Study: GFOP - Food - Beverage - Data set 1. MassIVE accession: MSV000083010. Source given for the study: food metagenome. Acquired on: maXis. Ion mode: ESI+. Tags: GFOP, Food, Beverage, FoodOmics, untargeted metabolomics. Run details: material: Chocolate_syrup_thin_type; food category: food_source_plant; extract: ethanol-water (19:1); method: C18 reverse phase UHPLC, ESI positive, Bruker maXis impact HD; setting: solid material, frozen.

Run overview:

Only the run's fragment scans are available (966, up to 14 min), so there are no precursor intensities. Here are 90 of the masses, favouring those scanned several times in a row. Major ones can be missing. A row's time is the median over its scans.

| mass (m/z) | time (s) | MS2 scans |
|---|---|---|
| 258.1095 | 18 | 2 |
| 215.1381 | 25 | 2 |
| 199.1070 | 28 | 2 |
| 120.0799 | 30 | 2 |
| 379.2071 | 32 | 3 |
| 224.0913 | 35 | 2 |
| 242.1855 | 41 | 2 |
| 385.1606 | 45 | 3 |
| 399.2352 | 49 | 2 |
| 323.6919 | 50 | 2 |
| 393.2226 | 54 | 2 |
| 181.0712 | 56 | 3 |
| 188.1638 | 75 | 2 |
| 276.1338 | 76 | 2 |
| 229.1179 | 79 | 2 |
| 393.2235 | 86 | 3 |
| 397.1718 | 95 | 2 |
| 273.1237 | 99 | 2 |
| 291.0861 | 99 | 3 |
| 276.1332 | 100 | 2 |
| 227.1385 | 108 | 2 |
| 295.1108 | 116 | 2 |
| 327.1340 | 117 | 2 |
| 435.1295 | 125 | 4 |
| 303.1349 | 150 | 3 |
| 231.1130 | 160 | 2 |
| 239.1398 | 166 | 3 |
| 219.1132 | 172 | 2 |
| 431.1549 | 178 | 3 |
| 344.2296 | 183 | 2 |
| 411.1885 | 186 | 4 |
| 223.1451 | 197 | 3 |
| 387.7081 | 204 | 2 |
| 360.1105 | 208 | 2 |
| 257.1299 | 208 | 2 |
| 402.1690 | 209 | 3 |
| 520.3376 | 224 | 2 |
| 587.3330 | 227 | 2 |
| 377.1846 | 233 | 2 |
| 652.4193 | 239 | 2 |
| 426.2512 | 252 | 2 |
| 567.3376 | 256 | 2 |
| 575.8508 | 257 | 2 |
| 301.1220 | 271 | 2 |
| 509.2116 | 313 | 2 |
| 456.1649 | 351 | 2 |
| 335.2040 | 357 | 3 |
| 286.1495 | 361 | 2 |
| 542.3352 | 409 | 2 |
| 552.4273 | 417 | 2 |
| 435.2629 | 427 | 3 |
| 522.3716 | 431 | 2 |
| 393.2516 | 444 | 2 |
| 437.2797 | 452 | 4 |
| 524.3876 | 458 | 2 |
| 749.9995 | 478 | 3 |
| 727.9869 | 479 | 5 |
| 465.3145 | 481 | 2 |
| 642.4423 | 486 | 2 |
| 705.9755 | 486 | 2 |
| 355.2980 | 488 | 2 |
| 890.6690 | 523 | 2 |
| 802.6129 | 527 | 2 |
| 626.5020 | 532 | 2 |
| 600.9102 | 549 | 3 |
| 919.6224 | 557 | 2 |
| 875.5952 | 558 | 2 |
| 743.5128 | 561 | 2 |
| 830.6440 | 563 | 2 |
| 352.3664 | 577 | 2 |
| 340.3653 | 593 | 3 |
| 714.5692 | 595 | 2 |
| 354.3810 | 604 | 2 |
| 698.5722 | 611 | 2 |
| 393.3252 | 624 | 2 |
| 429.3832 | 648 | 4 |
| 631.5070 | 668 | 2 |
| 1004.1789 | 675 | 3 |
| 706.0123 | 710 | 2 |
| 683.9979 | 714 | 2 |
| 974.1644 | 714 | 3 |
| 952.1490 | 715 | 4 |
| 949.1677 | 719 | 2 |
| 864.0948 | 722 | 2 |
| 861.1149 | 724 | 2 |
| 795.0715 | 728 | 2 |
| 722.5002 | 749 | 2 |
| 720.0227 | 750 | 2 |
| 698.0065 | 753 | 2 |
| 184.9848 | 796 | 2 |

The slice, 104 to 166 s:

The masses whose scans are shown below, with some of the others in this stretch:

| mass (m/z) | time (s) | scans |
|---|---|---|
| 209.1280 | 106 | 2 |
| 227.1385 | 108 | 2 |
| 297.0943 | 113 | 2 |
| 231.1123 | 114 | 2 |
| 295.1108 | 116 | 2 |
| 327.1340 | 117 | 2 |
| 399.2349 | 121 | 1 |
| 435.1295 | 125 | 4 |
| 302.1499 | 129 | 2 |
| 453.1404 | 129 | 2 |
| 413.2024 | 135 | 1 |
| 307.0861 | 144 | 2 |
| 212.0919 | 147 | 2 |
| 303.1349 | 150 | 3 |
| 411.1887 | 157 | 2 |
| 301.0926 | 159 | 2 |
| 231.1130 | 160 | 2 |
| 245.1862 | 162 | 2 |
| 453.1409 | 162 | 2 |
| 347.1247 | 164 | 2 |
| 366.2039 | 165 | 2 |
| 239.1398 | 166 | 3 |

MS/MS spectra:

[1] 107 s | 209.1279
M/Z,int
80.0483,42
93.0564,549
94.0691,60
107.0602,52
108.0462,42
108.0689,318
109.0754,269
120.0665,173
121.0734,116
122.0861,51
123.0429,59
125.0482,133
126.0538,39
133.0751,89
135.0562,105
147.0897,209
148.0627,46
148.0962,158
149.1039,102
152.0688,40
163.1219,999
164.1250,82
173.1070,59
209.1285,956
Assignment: Composition C11H17N2O2+; not identified further. Confidence 0.99.
Peak formulas, by exact mass:
80.0483: C5H6N+ (C6H11NO2 lost)
107.0602: C6H7N2+ (C5H10O2 lost)
109.0754: C6H9N2+ (C5H8O2 lost)
123.0429: C7H7O2+ (C4H10N2 lost)
133.0751: C8H9N2+ (C3H8O2 lost)
135.0562: C7H7N2O+ (C4H10O lost)
147.0897: C9H11N2+ (C2H6O2 lost)
152.0688: C8H10NO2+ (C3H7N lost)
163.1219: C10H15N2+ (CH2O2 lost)
173.1070: C11H13N2+ (2 H2O lost)
209.1285: precursor

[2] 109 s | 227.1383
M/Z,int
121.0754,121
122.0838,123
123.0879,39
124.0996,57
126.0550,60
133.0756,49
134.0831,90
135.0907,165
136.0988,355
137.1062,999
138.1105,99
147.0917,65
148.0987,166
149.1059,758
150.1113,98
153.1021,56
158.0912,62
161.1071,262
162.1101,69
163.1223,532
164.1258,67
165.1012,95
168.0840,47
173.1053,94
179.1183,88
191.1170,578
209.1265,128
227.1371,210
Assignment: C11H19N2O3+; most likely C11H18N2O3 as [M+H]+. No structure assigned. Confidence 1.00. Class: Diazines.
Peak formulas, by exact mass:
121.0754: C7H9N2+ (C4H10O3 lost)
126.0550: C6H8NO2+ (C5H11NO lost)
133.0756: C8H9N2+
135.0907: C8H11N2+ (C3H8O3 lost)
137.1062: C8H13N2+ (C3H6O3 lost)
147.0917: C9H11N2+
149.1059: C9H13N2+ (C2H6O3 lost)
153.1021: C8H13N2O+ (C3H6O2 lost)
161.1071: C10H13N2+
163.1223: C10H15N2+ (CH2O2 + H2O lost)
165.1012: C9H13N2O+ (C2H6O2 lost)
173.1053: C11H13N2+ (3 H2O lost)
179.1183: C10H15N2O+ (CH4O2 lost)
191.1170: C11H15N2O+ (2 H2O lost)
209.1265: C11H17N2O2+ (H2O lost)
227.1371: precursor

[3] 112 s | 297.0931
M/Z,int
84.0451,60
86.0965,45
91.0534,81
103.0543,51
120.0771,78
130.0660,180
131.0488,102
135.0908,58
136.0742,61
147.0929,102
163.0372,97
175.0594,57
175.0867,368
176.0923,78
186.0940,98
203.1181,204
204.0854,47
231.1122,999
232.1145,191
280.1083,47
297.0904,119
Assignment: Fragments with one fitting formula: 84.0451 C4H6NO+. Candidate ion formulas, none certain: C10H21N2O4S2+ 0.09.

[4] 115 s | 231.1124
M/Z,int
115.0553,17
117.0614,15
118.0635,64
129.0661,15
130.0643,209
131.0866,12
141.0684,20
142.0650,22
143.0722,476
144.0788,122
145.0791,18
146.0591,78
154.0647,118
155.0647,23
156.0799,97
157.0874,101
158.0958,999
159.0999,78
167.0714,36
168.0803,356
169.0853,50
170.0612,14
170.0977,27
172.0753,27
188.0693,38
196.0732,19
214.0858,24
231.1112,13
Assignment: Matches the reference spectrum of Tetrahydroharman-3-carboxylic acid. Formula C13H14N2O2, ion [M+H]+, structure CC1NC(C(=O)O)Cc2c1[nH]c1ccccc21. Regioisomers cannot be ruled out by MS2. Class: Harmala alkaloids.
Peak formulas, by exact mass:
118.0635: C8H8N+ (C5H7NO2 lost)
130.0643: C9H8N+ indolylmethyl (quinolinium)
142.0650: C10H8N+ (C3H7NO2 lost)
144.0788: C10H10N+ (C3H5NO2 lost)
146.0591: C9H8NO+ (C4H7NO lost)
154.0647: C11H8N+ (C2H7NO2 lost)
156.0799: C11H10N+ (C2H5NO2 lost)
158.0958: C11H12N+ (C2H3NO2 lost)
168.0803: C12H10N+ (CH5NO2 lost)
188.0693: C11H10NO2+ (C2H5N lost)
196.0732: C13H10NO+ (H2O + NH3 lost)
214.0858: C13H12NO2+ (NH3 lost)
231.1112: precursor

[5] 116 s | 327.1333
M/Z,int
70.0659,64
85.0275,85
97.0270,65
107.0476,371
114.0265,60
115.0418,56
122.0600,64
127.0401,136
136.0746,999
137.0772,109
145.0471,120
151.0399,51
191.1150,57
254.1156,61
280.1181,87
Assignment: Likely O=C1NC(Cc2ccc(O)cc2)C(=O)NC1Cc1ccc(O)cc1 or a close isomer (C18H18N2O4, [M+H]+). Confidence 0.75. Class: Carboxylic acids and derivatives.
Peak formulas, by exact mass:
70.0659: C4H8N+
85.0275: C4H5O2+
97.0270: C5H5O2+
107.0476: C7H7O+
122.0600: C7H8NO+
136.0746: C8H10NO+ (C10H9NO3 lost)
145.0471: C6H9O4+ (C12H10N2 lost)
151.0399: C8H7O3+ (C10H12N2O lost)
191.1150: C11H15N2O+ (C7H4O3 lost)
254.1156: C16H16NO2+ (C2H3NO2 lost)

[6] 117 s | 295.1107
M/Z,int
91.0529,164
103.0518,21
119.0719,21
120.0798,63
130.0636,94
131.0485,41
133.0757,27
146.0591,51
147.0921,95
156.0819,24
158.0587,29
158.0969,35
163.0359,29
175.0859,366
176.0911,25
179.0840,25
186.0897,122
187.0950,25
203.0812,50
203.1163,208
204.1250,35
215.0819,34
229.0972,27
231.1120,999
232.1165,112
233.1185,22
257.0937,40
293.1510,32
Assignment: C14H19N2O3S+; most likely C14H18N2O3S as [M+H]+. No structure assigned. Confidence 0.97.
Peak formulas, by exact mass:
91.0529: C7H7+
120.0798: C8H10N+ (C6H9NO3S lost)
130.0636: C9H8N+ (C5H11NO3S lost)
131.0485: C9H7O+ (C5H12N2O2S lost)
146.0591: C9H8NO+ (C5H11NO2S lost)
147.0921: C9H11N2+ (C5H8O3S lost)
175.0859: C10H11N2O+ (C4H8O2S lost)
186.0897: C12H12NO+ (C2H7NO2S lost)
203.0812: C11H11N2O2+ (C3H8OS lost)
203.1163: C12H15N2O+ (C2H4O2S lost)
231.1120: C13H15N2O2+ (CH4OS lost)
257.0937: C11H17N2O3S+ (C3H2 lost)

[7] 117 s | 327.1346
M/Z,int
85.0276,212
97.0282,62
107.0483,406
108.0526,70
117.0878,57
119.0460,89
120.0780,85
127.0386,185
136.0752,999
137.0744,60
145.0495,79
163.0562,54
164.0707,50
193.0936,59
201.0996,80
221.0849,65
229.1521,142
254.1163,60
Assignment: Likely O=C1NC(Cc2ccc(O)cc2)C(=O)NC1Cc1ccc(O)cc1 or a close isomer (C18H18N2O4, [M+H]+). Confidence 0.78. Class: Carboxylic acids and derivatives.
Peak formulas, by exact mass:
85.0276: C4H5O2+
97.0282: C5H5O2+
107.0483: C7H7O+
119.0460: C3H7N2O3+
127.0386: C6H7O3+
136.0752: C8H10NO+ (C10H9NO3 lost)
145.0495: C6H9O4+ (C12H10N2 lost)
164.0707: C9H10NO2+ (C9H9NO2 lost)
201.0996: C12H13N2O+ (C6H6O3 lost)
254.1163: C16H16NO2+ (C2H3NO2 lost)

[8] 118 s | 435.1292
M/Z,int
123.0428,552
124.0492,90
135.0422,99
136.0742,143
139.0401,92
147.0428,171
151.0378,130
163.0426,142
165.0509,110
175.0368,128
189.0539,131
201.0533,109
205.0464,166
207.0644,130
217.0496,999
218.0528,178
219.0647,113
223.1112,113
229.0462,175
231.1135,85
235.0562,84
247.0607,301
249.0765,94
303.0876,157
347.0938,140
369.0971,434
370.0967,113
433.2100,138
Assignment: C21H23O10+; most likely C21H22O10 as [M+H]+. No structure assigned. Confidence 0.75.
Peak formulas, by exact mass:
123.0428: C7H7O2+
135.0422: C8H7O2+
139.0401: C7H7O3+
147.0428: C9H7O2+
151.0378: C8H7O3+
175.0368: C10H7O3+
189.0539: C11H9O3+
201.0533: C12H9O3+
205.0464: C11H9O4+
207.0644: C11H11O4+
217.0496: C12H9O4+
219.0647: C12H11O4+
223.1112: C16H15O+
229.0462: C13H9O4+
231.1135: C18H15+
235.0562: C12H11O5+
247.0607: C13H11O5+ (C8H12O5 lost)
249.0765: C13H13O5+ (C8H10O5 lost)
303.0876: C16H15O6+ (C5H8O4 lost)
347.0938: C14H19O10+ (C7H4 lost)
369.0971: C20H17O7+

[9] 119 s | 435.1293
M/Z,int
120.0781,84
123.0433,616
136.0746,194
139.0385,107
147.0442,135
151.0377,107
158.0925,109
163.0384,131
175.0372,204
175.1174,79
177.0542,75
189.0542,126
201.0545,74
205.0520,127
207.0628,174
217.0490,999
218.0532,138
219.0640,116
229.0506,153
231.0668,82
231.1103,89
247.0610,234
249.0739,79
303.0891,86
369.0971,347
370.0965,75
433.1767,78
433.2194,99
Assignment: C21H23O10+; most likely C21H22O10 as [M+H]+. No structure assigned. Confidence 0.75.
Peak formulas, by exact mass:
123.0433: C7H7O2+
139.0385: C7H7O3+
147.0442: C9H7O2+
151.0377: C8H7O3+
163.0384: C9H7O3+
175.0372: C10H7O3+
177.0542: C10H9O3+
189.0542: C11H9O3+
201.0545: C12H9O3+
207.0628: C11H11O4+
217.0490: C12H9O4+
219.0640: C12H11O4+
229.0506: C13H9O4+
247.0610: C13H11O5+ (C8H12O5 lost)
249.0739: C13H13O5+ (C8H10O5 lost)
369.0971: C20H17O7+

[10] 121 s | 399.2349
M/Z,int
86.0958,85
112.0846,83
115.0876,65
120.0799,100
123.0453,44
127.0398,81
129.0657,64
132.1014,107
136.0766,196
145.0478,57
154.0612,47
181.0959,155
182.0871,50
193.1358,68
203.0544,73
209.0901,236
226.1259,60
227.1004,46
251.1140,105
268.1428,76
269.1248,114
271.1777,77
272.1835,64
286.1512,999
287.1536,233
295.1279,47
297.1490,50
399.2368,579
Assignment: Fragments with one fitting formula: 115.0876 C5H11N2O+, 86.0958 C5H12N+.

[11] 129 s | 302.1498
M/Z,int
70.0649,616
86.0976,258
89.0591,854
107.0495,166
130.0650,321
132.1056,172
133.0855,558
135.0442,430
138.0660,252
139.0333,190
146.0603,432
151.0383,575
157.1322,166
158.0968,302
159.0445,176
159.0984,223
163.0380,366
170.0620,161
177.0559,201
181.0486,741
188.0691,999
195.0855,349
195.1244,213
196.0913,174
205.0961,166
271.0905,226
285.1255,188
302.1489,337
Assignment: Fragments with one fitting formula: 89.0591 C4H9O2+, 86.0976 C5H12N+, 70.0649 C4H8N+.

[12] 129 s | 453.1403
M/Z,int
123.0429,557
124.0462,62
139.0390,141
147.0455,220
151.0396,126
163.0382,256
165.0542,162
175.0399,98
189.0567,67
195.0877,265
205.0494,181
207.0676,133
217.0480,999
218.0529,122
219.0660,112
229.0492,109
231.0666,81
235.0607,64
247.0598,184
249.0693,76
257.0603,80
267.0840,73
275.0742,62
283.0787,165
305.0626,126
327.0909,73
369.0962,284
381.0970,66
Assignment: C21H25O11+; most likely C21H24O11 as [M+H]+. No structure assigned. Confidence 0.98.
Possible structures for C21H24O11 [M+H]+ (probability):
Catechin 6-C-glucoside, OCC1OC(c2c(O)cc3c(c2O)CC(O)C(c2ccc(O)c(O)c2)O3)C(O)C(O)C1O (0.13)
something else (0.87)
Peak formulas, by exact mass:
123.0429: C7H7O2+
139.0390: C7H7O3+
151.0396: C8H7O3+
163.0382: C9H7O3+
165.0542: C9H9O3+
175.0399: C10H7O3+
205.0494: C11H9O4+
217.0480: C12H9O4+
219.0660: C12H11O4+
229.0492: C13H9O4+
231.0666: C13H11O4+
235.0607: C12H11O5+
247.0598: C13H11O5+
267.0840: C13H15O6+ (C8H10O5 lost)
275.0742: C11H15O8+ (C10H10O3 lost)
283.0787: C13H15O7+ (C8H10O4 lost)
305.0626: C15H13O7+ (C6H12O4 lost)
327.0909: C11H19O11+ (C10H6 lost)
369.0962: C20H17O7+
381.0970: C21H17O7+

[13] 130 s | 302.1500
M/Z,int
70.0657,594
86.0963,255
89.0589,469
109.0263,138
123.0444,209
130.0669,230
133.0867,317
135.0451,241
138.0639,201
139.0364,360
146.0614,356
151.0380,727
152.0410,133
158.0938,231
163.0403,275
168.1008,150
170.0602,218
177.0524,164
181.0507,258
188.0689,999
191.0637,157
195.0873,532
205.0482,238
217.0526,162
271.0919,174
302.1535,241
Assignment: Fragments with one fitting formula: 89.0589 C4H9O2+, 86.0963 C5H12N+, 70.0657 C4H8N+.

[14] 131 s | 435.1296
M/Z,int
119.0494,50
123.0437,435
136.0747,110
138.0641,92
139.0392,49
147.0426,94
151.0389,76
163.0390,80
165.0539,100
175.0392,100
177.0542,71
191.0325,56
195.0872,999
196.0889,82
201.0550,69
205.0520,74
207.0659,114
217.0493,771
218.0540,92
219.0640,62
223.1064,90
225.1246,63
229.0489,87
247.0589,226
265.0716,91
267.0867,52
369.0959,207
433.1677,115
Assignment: Comes out with scan 12, and the two masses fit one molecule, C21H24O11, as [M+H]+ there and [M+H-H2O]+ here. The ion is then C21H23O10+.
Peak formulas, by exact mass:
119.0494: C8H7O+
123.0437: C7H7O2+
139.0392: C7H7O3+
147.0426: C9H7O2+
151.0389: C8H7O3+
163.0390: C9H7O3+
165.0539: C9H9O3+
175.0392: C10H7O3+
177.0542: C10H9O3+
191.0325: C10H7O4+
195.0872: C7H15O6+
201.0550: C12H9O3+
207.0659: C11H11O4+
217.0493: C12H9O4+
219.0640: C12H11O4+
225.1246: C16H17O+
229.0489: C13H9O4+
247.0589: C13H11O5+ (C8H12O5 lost)
265.0716: C13H13O6+ (C8H10O4 lost)
267.0867: C13H15O6+ (C8H8O4 lost)
369.0959: C20H17O7+

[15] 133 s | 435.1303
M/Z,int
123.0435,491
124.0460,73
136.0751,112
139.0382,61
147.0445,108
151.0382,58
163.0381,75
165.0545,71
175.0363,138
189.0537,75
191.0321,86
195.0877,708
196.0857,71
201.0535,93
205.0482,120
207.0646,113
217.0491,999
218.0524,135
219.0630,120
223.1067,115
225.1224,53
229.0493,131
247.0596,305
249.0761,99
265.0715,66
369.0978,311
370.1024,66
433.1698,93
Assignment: Comes out with scan 12, and the two masses fit one molecule, C21H24O11, as [M+H]+ there and [M+H-H2O]+ here. That would make the ion C21H23O10+.
Peak formulas, by exact mass:
123.0435: C7H7O2+
139.0382: C7H7O3+
147.0445: C9H7O2+
151.0382: C8H7O3+
163.0381: C9H7O3+
165.0545: C9H9O3+
175.0363: C10H7O3+
189.0537: C11H9O3+
191.0321: C10H7O4+
201.0535: C12H9O3+
205.0482: C11H9O4+
207.0646: C11H11O4+
217.0491: C12H9O4+
219.0630: C12H11O4+
229.0493: C13H9O4+
247.0596: C13H11O5+ (C8H12O5 lost)
249.0761: C13H13O5+ (C8H10O5 lost)
265.0715: C13H13O6+ (C8H10O4 lost)
369.0978: C20H17O7+

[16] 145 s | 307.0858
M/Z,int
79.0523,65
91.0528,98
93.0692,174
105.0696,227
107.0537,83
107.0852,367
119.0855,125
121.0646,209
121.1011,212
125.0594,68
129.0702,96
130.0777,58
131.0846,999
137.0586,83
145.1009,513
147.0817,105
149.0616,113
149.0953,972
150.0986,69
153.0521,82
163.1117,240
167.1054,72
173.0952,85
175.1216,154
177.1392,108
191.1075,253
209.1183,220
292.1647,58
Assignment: C12H19O7S+; most likely C12H18O7S as [M+H]+. No structure assigned. Confidence 0.89.
Possible structures for C12H18O7S [M+H]+ (probability):
Sulfo jasmonate, O=C(O)CC1CCC(=O)C1CC=CCCOS(=O)(=O)O (0.30)
CC(C=CCC1C(=O)CCC1CC(=O)O)OS(=O)(=O)O (0.13)
something else (0.57)
Peak formulas, by exact mass:
79.0523: C6H7+
91.0528: C7H7+
93.0692: C7H9+
105.0696: C8H9+
107.0537: C4H11OS+
107.0852: C8H11+
119.0855: C9H11+ (C3H8O7S lost)
121.0646: C8H9O+ (C4H10O6S lost)
121.1011: C9H13+ (C3H6O7S lost)
125.0594: C7H9O2+ (C5H10O5S lost)
129.0702: C10H9+
131.0846: C10H11+
137.0586: C8H9O2+ (C4H10O5S lost)
145.1009: C11H13+
147.0817: C7H15OS+ (C5H4O6 lost)
149.0616: C6H13O2S+ (C6H6O5 lost)
149.0953: C10H13O+ (C2H6O6S lost)
153.0521: C8H9O3+ (C4H10O4S lost)
163.1117: C11H15O+ (CH4O6S lost)
167.1054: C10H15O2+ (C2H4O5S lost)
191.1075: C9H19O2S+ (C3O5 lost)
209.1183: C12H17O3+ (H2O4S lost)

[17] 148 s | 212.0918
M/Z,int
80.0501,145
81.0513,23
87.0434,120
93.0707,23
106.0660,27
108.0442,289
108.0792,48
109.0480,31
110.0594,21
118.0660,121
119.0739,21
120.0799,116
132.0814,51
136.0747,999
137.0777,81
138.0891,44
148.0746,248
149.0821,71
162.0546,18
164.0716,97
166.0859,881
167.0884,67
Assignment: C10H14NO4+; most likely C10H13NO4 as [M+H]+. No structure assigned. Confidence 0.96.
Possible structures for C10H13NO4 [M+H]+ (probability):
4-[2-formyl-5-(hydroxymethyl)pyrrol-1-yl]butanoic acid, O=Cc1ccc(CO)n1CCCC(=O)O (0.33)
2-[2-formyl-5-(hydroxymethyl)pyrrol-1-yl]butanoic acid, CCC(C(=O)O)n1c(C=O)ccc1CO (0.04)
something else (0.63)
Peak formulas, by exact mass:
80.0501: C5H6N+ (C5H8O4 lost)
87.0434: C4H7O2+ (C6H7NO2 lost)
108.0442: C6H6NO+ (C4H8O3 lost)
108.0792: C7H10N+ (C3H4O4 lost)
118.0660: C8H8N+ (C2H6O4 lost)
120.0799: C8H10N+ (C2H4O4 lost)
132.0814: C9H10N+ (CH4O4 lost)
136.0747: C8H10NO+ (C2H4O3 lost)
138.0891: C8H12NO+ (C2H2O3 lost)
148.0746: C9H10NO+ (CH2O2 + H2O lost)
164.0716: C9H10NO2+ (CH4O2 lost)
166.0859: C9H12NO2+ (CH2O2 lost)

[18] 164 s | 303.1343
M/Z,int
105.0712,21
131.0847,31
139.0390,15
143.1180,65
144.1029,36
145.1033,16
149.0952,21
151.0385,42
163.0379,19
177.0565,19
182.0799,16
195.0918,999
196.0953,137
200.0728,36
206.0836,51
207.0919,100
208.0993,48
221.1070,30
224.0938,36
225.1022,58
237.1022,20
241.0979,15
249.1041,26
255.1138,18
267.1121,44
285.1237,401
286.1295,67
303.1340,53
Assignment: [M+H]+ of C16H18N2O4; best candidate, uncertain: Aspergillspin B, OCC(O)C(O)CC(O)c1nccc2c1[nH]c1ccccc12. Confidence 0.62.
Possible structures for C16H18N2O4 [M+H]+ (probability):
Aspergillspin B, OCC(O)C(O)CC(O)c1nccc2c1[nH]c1ccccc12 (0.62)
something else (0.38)
Peak formulas, by exact mass:
151.0385: C8H7O3+ (C8H12N2O lost)
195.0918: C13H11N2+ (C3H8O4 lost)
207.0919: C14H11N2+
225.1022: C14H13N2O+ (C2H6O3 lost)
267.1121: C16H15N2O2+ (2 H2O lost)
285.1237: C16H17N2O3+ (H2O lost)
303.1340: precursor

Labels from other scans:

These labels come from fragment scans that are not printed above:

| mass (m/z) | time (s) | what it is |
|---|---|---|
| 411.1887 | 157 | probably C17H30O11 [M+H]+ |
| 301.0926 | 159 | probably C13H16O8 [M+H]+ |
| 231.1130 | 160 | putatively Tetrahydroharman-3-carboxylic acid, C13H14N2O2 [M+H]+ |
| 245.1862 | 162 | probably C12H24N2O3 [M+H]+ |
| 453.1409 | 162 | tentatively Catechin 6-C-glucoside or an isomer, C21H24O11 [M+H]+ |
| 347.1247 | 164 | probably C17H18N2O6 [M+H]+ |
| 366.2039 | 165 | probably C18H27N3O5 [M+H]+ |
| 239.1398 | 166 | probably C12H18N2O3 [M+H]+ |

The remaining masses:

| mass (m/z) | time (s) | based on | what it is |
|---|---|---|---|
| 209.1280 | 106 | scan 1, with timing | probably [M+H-H2O]+ of the molecule that gives 227.1385 (C11H18N2O3) |
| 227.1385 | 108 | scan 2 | probably C11H18N2O3 [M+H]+ |
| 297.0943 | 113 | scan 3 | unassigned |
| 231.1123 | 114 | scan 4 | putatively Tetrahydroharman-3-carboxylic acid, C13H14N2O2 [M+H]+ |
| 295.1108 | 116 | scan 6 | probably C14H18N2O3S [M+H]+ |
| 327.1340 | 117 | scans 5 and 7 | likely O=C1NC(Cc2ccc(O)cc2)C(=O)NC1Cc1ccc(O)cc1 or an isomer, C18H18N2O4 [M+H]+ |
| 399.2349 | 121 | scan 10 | unassigned |
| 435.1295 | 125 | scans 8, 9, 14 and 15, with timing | probably [M+H-H2O]+ of the molecule that gives 453.1404 (C21H24O11) |
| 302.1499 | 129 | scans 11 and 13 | unassigned |
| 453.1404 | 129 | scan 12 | probably C21H24O11 [M+H]+ |
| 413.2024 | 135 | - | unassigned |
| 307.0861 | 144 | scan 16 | probably C12H18O7S [M+H]+ |
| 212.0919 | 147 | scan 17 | probably C10H13NO4 [M+H]+ |
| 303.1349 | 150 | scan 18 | tentatively Aspergillspin B, C16H18N2O4 [M+H]+ |

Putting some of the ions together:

- At 108 s, 2 masses probably come from one molecule, C11H18N2O3: 227.1385 [M+H]+ and 209.1280 [M+H-H2O]+.
- At 129 s, 2 masses probably come from one molecule, C21H24O11: 453.1404 [M+H]+ and 435.1295 [M+H-H2O]+.